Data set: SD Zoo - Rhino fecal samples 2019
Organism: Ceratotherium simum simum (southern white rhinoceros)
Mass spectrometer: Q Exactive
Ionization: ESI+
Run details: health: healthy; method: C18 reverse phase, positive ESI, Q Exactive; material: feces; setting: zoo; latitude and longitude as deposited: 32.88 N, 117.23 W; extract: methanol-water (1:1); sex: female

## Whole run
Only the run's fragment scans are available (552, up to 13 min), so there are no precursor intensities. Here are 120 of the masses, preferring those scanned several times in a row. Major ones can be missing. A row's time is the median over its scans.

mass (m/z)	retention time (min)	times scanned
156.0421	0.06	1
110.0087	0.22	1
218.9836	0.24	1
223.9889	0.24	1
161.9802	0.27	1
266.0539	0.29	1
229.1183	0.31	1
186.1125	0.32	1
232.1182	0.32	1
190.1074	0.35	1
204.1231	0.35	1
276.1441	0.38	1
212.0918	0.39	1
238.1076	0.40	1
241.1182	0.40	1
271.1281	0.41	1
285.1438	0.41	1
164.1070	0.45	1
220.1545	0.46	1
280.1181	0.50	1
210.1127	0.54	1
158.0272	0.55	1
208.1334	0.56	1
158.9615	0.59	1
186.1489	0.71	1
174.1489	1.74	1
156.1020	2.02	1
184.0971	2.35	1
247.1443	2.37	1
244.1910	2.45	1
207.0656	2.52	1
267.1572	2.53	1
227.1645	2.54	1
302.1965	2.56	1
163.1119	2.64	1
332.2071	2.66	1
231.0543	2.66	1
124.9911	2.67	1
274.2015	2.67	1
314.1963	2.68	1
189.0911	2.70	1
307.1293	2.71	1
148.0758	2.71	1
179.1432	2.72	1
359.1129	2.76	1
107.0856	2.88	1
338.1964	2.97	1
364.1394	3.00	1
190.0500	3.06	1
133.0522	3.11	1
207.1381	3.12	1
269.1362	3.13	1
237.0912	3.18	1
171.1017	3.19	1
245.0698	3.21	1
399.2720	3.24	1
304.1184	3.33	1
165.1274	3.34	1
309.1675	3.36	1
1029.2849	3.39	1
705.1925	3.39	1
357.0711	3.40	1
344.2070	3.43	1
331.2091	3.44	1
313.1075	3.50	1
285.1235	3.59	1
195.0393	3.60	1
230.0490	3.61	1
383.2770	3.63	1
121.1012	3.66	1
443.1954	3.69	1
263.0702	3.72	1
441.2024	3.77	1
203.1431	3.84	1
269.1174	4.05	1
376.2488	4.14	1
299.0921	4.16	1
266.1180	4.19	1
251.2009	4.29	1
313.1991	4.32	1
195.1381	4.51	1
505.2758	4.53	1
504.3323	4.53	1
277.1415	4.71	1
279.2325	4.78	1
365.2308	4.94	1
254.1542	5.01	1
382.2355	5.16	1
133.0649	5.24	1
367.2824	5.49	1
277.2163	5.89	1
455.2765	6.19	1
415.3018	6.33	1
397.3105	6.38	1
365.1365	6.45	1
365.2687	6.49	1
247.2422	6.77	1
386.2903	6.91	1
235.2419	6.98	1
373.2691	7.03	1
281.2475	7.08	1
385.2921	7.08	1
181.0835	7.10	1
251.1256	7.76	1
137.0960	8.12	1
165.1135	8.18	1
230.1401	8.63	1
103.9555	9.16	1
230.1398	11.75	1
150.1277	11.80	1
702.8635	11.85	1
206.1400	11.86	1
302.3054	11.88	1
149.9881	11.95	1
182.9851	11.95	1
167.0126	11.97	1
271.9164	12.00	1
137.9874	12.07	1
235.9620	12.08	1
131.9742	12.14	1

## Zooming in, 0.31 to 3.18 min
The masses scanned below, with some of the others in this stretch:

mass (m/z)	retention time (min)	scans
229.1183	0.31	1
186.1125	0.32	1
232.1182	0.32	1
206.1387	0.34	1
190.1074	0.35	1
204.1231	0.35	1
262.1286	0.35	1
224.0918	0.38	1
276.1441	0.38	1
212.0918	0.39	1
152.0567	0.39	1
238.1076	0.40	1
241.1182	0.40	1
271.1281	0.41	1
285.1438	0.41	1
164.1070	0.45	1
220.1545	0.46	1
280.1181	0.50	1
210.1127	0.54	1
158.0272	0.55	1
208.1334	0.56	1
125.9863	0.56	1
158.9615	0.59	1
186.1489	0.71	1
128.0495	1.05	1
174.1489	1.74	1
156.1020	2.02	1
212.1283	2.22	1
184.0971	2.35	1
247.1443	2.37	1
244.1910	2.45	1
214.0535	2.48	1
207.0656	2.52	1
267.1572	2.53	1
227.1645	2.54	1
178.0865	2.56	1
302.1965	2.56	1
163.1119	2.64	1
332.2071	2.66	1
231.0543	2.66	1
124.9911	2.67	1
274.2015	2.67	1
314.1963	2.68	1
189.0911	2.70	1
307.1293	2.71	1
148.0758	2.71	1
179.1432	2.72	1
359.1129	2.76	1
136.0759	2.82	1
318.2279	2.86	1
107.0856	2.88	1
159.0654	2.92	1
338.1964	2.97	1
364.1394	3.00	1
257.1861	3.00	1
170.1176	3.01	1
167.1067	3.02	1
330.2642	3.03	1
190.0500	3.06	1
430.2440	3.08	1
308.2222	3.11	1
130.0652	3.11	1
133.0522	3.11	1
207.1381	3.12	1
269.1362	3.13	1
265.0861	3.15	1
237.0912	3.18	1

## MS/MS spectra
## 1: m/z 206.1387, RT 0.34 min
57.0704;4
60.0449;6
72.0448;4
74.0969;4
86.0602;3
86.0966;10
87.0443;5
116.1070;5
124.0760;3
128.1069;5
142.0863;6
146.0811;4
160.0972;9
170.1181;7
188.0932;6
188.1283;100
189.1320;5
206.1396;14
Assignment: Assigned ions: 188.1283 C9H18NO3+, 160.0972 C7H14NO3+, 86.0966 C5H12N+. C9H20NO4+; most likely C9H19NO4 as [M+H]+. No structure assigned.
Structure candidates for C9H19NO4 [M+H]+, most likely first:
  0.14 1-butylpiperidine-2,3,4,5-tetrol, CCCCN1CC(O)C(O)C(O)C1O
  0.86 something else

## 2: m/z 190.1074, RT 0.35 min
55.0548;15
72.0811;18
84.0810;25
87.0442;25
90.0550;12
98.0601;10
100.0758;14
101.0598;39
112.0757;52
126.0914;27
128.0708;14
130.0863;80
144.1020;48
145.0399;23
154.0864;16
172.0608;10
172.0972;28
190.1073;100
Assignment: Ion formula C8H16NO4+; adduct and structure open. Likely class: Carboxylic acids and derivatives.

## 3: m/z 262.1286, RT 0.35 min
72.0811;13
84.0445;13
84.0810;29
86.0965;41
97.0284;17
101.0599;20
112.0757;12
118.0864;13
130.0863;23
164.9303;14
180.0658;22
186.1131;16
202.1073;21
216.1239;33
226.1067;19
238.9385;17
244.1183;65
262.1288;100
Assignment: Assigned product ions: 244.1183 C11H18NO5+, 216.1239 C10H18NO4+, 86.0965 C5H12N+, 84.0810 C5H10N+. C11H20NO6+; most likely C11H19NO6 as [M+H]+. No structure assigned.

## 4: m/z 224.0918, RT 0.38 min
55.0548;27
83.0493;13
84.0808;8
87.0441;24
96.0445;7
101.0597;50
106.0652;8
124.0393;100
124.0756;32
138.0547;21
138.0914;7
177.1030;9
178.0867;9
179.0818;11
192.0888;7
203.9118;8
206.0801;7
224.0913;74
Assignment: Ion formula C11H14NO4+; adduct and structure open.

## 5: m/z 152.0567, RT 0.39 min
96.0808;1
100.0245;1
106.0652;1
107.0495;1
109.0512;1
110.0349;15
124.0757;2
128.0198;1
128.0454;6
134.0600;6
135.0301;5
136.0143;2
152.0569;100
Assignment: Fragments: 135.0301 C5H3N4O+, 110.0349 C4H4N3O+, 109.0512 C4H5N4+. Ion formula C5H6N5O+; adduct and structure open.

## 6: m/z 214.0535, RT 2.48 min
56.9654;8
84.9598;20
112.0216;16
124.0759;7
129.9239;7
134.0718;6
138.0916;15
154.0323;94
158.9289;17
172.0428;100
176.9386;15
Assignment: C9H12NO3S+; most likely C9H11NO3S as [M+H]+. No structure assigned.

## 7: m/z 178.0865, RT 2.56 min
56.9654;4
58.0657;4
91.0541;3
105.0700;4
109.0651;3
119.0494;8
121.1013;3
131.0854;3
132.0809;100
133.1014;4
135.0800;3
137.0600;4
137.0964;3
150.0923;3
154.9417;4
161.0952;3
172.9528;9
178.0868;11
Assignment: C10H12NO2+; most likely C10H11NO2 as [M+H]+. No structure assigned.
Structure candidates for C10H11NO2 [M+H]+, most likely first:
  0.11 1,2,3,4-Tetrahydroisoquinoline-3-carboxylic acid, O=C(O)C1Cc2ccccc2CN1
  0.03 O=C(O)C1NCCc2ccccc21
  0.86 something else

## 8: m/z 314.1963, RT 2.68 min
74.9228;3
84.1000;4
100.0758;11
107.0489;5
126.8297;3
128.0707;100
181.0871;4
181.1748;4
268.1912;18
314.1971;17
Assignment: Ion formula C16H28NO5+; adduct and structure open.

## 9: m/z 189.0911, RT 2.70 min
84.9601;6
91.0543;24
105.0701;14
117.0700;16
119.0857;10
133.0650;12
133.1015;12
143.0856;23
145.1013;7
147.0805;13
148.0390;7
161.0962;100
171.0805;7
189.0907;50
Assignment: Fragments: 161.0962 C11H13O+, 91.0543 C7H7+. Ion formula C12H13O2+; adduct and structure open.

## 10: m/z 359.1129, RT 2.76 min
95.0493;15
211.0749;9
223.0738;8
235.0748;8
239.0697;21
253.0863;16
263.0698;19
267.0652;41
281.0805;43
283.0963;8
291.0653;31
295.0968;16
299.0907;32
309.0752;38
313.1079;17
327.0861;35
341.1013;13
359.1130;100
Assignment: Ion formula C19H19O7+; adduct and structure open.
Structure candidates for C19H18O7 [M+H]+, most likely first:
  0.21 Spectomycin A2, COC(=CC(=O)O)C1c2cc3cccc(O)c3c(O)c2C(=O)CC1(C)O
  0.15 B-norviridin enol, COC1C(=O)C(=CO)C2(O)C(=O)c3c(ccc4c3CCC4=O)C2(C)C1O
  0.64 something else

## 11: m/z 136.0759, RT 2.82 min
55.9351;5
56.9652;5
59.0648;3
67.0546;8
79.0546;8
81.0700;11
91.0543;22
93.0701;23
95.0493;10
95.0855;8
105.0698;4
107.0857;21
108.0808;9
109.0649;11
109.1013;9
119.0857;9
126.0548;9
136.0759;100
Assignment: Ion formula C8H10NO+; adduct and structure open.

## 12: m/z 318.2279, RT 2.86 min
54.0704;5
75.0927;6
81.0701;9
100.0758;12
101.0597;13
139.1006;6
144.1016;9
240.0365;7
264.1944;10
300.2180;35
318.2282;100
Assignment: Assigned product ions: 300.2180 C16H30NO4+, 101.0597 C5H9O2+. C16H32NO5+; most likely C16H31NO5 as [M+H]+. No structure assigned.

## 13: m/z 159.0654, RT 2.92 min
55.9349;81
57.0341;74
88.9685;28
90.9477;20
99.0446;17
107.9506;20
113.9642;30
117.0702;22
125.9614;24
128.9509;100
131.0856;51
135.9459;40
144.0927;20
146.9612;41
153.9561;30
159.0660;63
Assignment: Neutral losses: C2H4O2 to 99.0446. Tentative composition C7H11O4+. Possibly formed in the source. Much of the strong signal is not assigned to this ion.

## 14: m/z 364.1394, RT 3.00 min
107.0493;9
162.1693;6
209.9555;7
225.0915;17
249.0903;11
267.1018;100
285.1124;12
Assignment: C18H22NO7+; most likely C18H18O7 as [M+NH4]+. No structure assigned. A better scan would help confirm this.
Structure candidates for C18H18O7 [M+NH4]+, most likely first:
  0.10 Inumakilactone B, C=CC1OC(=O)C=C2C3(C)C4OC4C(O)C4(C)C(=O)OC(C43)C3OC213
  0.03 Icacenone, O=C1CC2C(CC3OC(=O)C4C3C23COC4(O)C(O)C3)c2occc21
  0.03 O=C(O)CCCC1=C(CCCC(=O)O)C(=O)c2c(O)cccc2C1=O
  0.84 something else

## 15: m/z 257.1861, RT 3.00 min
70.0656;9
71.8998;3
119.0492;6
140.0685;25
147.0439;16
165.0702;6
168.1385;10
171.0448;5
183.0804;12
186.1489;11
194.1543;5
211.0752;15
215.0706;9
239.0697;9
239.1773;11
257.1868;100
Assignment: Tentative composition C13H25N2O3+. A better scan would help confirm this.

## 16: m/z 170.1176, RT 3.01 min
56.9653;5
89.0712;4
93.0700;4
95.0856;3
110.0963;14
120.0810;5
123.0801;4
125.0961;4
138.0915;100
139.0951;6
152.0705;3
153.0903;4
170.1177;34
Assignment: C9H16NO2+; most likely C9H15NO2 as [M+H]+. No structure assigned.

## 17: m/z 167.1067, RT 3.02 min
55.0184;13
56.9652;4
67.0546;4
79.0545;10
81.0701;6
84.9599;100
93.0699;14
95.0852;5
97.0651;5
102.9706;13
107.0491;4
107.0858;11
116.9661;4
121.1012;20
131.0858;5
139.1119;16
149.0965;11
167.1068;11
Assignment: Neutral losses: H2O to 149.0965, CO to 139.1119, CH2O2 to 121.1012, C2H4O2 to 107.0858. Ion formula C10H15O2+; adduct and structure open. Much of the strong signal is not assigned to this ion.

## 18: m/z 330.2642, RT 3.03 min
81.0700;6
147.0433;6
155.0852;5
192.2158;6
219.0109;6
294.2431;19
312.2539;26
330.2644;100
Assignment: Peaks explained: 312.2539 C18H34NO3+, 294.2431 C18H32NO2+, 155.0852 C12H11+, 81.0700 C6H9+. Ion formula C18H36NO4+; adduct and structure open.

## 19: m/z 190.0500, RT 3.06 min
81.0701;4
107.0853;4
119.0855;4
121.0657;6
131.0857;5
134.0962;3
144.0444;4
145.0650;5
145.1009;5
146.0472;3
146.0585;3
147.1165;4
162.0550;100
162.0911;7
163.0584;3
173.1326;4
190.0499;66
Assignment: Neutral losses: CO to 162.0550. [M+H]+ of C10H7NO3; best candidate, uncertain: Kynurenic acid, O=C(O)c1cc(=O)c2ccccc2[nH]1.
Structure candidates for C10H7NO3 [M+H]+, most likely first:
  0.52 Kynurenic acid, O=C(O)c1cc(=O)c2ccccc2[nH]1
  0.07 8-hydroxy-2-quinolinecarboxylic acid, O=C(O)c1ccc2cccc(O)c2n1
  0.41 something else

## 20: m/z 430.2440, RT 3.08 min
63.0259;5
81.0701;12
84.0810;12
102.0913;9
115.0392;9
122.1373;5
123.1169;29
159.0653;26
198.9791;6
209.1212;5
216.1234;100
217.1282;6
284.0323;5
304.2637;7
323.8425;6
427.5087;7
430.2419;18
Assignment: Assigned ions: 216.1234 C10H18NO4+, 159.0653 C7H11O4+, 123.1169 C9H15+, 81.0701 C6H9+. [M+H]+ of C21H35NO8, probably COC(=O)CCC(=O)OCCN1C(C)(C)CC(OC(=O)CCC(=O)OC)CC1(C)C.
Structure candidates for C21H35NO8 [M+H]+, most likely first:
  0.76 COC(=O)CCC(=O)OCCN1C(C)(C)CC(OC(=O)CCC(=O)OC)CC1(C)C
  0.24 something else

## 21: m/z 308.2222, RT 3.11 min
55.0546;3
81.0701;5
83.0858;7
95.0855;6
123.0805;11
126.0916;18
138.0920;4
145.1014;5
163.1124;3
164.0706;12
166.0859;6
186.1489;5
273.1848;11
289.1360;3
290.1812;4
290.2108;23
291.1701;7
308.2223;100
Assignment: Neutral losses: H2O to 290.2108, H2O + NH3 to 273.1848. Ion formula C18H30NO3+; adduct and structure open.

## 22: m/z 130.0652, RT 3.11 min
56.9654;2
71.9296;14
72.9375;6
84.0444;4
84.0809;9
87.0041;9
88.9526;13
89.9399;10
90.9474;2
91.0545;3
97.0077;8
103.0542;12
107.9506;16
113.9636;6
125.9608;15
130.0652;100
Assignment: Neutral losses: HCN to 103.0542. Tentative composition C9H8N+.

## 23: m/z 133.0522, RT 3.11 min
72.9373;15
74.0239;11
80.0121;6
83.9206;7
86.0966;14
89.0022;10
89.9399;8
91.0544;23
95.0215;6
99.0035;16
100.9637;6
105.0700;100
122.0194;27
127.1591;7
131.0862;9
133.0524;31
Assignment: By mass alone: 91.0544 C7H7+. Commonly read as 91.0544 (benzyl or tropylium), though other structures fit. No formula scored well. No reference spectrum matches.

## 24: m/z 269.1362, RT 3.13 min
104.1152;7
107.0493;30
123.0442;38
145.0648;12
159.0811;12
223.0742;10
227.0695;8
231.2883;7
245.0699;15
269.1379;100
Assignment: No formula scored well. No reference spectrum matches.

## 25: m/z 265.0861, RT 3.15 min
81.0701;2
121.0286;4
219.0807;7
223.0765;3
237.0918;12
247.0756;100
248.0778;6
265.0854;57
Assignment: Assigned product ions: 247.0756 C17H11O2+, 237.0918 C16H13O2+, 219.0807 C16H11O+. C17H13O3+; most likely C17H12O3 as [M+H]+. No structure assigned.

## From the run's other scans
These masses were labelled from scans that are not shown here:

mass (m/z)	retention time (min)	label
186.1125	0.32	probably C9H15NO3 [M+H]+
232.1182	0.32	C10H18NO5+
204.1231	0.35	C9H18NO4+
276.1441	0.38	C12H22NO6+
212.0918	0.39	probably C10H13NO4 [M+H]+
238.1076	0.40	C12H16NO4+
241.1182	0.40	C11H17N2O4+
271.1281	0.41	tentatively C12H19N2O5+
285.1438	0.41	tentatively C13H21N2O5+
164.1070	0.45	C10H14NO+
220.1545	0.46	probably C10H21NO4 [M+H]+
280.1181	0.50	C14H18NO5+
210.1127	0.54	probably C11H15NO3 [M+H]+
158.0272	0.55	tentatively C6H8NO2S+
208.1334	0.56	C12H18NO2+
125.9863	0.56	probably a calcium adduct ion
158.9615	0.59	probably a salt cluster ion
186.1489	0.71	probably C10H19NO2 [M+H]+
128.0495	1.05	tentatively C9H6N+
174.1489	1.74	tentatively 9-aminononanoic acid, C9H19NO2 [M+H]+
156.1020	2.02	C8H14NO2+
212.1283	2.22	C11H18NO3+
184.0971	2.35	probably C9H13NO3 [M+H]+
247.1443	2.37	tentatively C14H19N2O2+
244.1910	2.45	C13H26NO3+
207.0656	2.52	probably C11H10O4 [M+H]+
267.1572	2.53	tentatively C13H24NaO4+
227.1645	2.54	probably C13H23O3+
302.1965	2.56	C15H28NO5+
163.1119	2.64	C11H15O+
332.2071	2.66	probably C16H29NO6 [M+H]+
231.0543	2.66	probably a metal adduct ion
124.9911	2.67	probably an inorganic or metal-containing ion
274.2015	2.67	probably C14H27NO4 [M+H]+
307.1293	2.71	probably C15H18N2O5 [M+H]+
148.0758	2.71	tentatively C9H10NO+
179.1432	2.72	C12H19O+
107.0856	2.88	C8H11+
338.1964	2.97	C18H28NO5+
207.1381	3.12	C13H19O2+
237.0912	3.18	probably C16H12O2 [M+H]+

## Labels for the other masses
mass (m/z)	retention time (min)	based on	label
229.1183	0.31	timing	probably [M+NH4]+ of the molecule that gives 212.0918 (C10H13NO4)
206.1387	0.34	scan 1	probably C9H19NO4 [M+H]+
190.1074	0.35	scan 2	C8H16NO4+
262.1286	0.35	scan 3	probably C11H19NO6 [M+H]+
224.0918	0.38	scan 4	C11H14NO4+
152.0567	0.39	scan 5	C5H6N5O+
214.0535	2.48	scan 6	probably C9H11NO3S [M+H]+
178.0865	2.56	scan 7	probably C10H11NO2 [M+H]+
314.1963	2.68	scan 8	C16H28NO5+
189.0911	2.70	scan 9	C12H13O2+
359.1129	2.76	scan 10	C19H19O7+
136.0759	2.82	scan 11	C8H10NO+
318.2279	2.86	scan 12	probably C16H31NO5 [M+H]+
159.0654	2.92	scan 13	tentatively C7H11O4+ (the spectrum may be mixed)
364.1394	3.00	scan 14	probably C18H18O7 [M+NH4]+
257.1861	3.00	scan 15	tentatively C13H25N2O3+
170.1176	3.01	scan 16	probably C9H15NO2 [M+H]+
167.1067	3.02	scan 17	probably C10H15O2+ (the spectrum may be mixed)
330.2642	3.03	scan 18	C18H36NO4+
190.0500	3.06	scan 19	tentatively Kynurenic acid, C10H7NO3 [M+H]+
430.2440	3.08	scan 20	likely COC(=O)CCC(=O)OCCN1C(C)(C)CC(OC(=O)CCC(=O)OC)CC1(C)C, C21H35NO8 [M+H]+, usually a lab contaminant
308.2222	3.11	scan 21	C18H30NO3+
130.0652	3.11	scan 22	tentatively C9H8N+
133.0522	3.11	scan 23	unassigned
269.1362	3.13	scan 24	unassigned
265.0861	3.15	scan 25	probably C17H12O3 [M+H]+

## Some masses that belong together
- At 0.39 min, 2 masses probably come from one molecule, C10H13NO4: 212.0918 [M+H]+ and 229.1183 [M+NH4]+.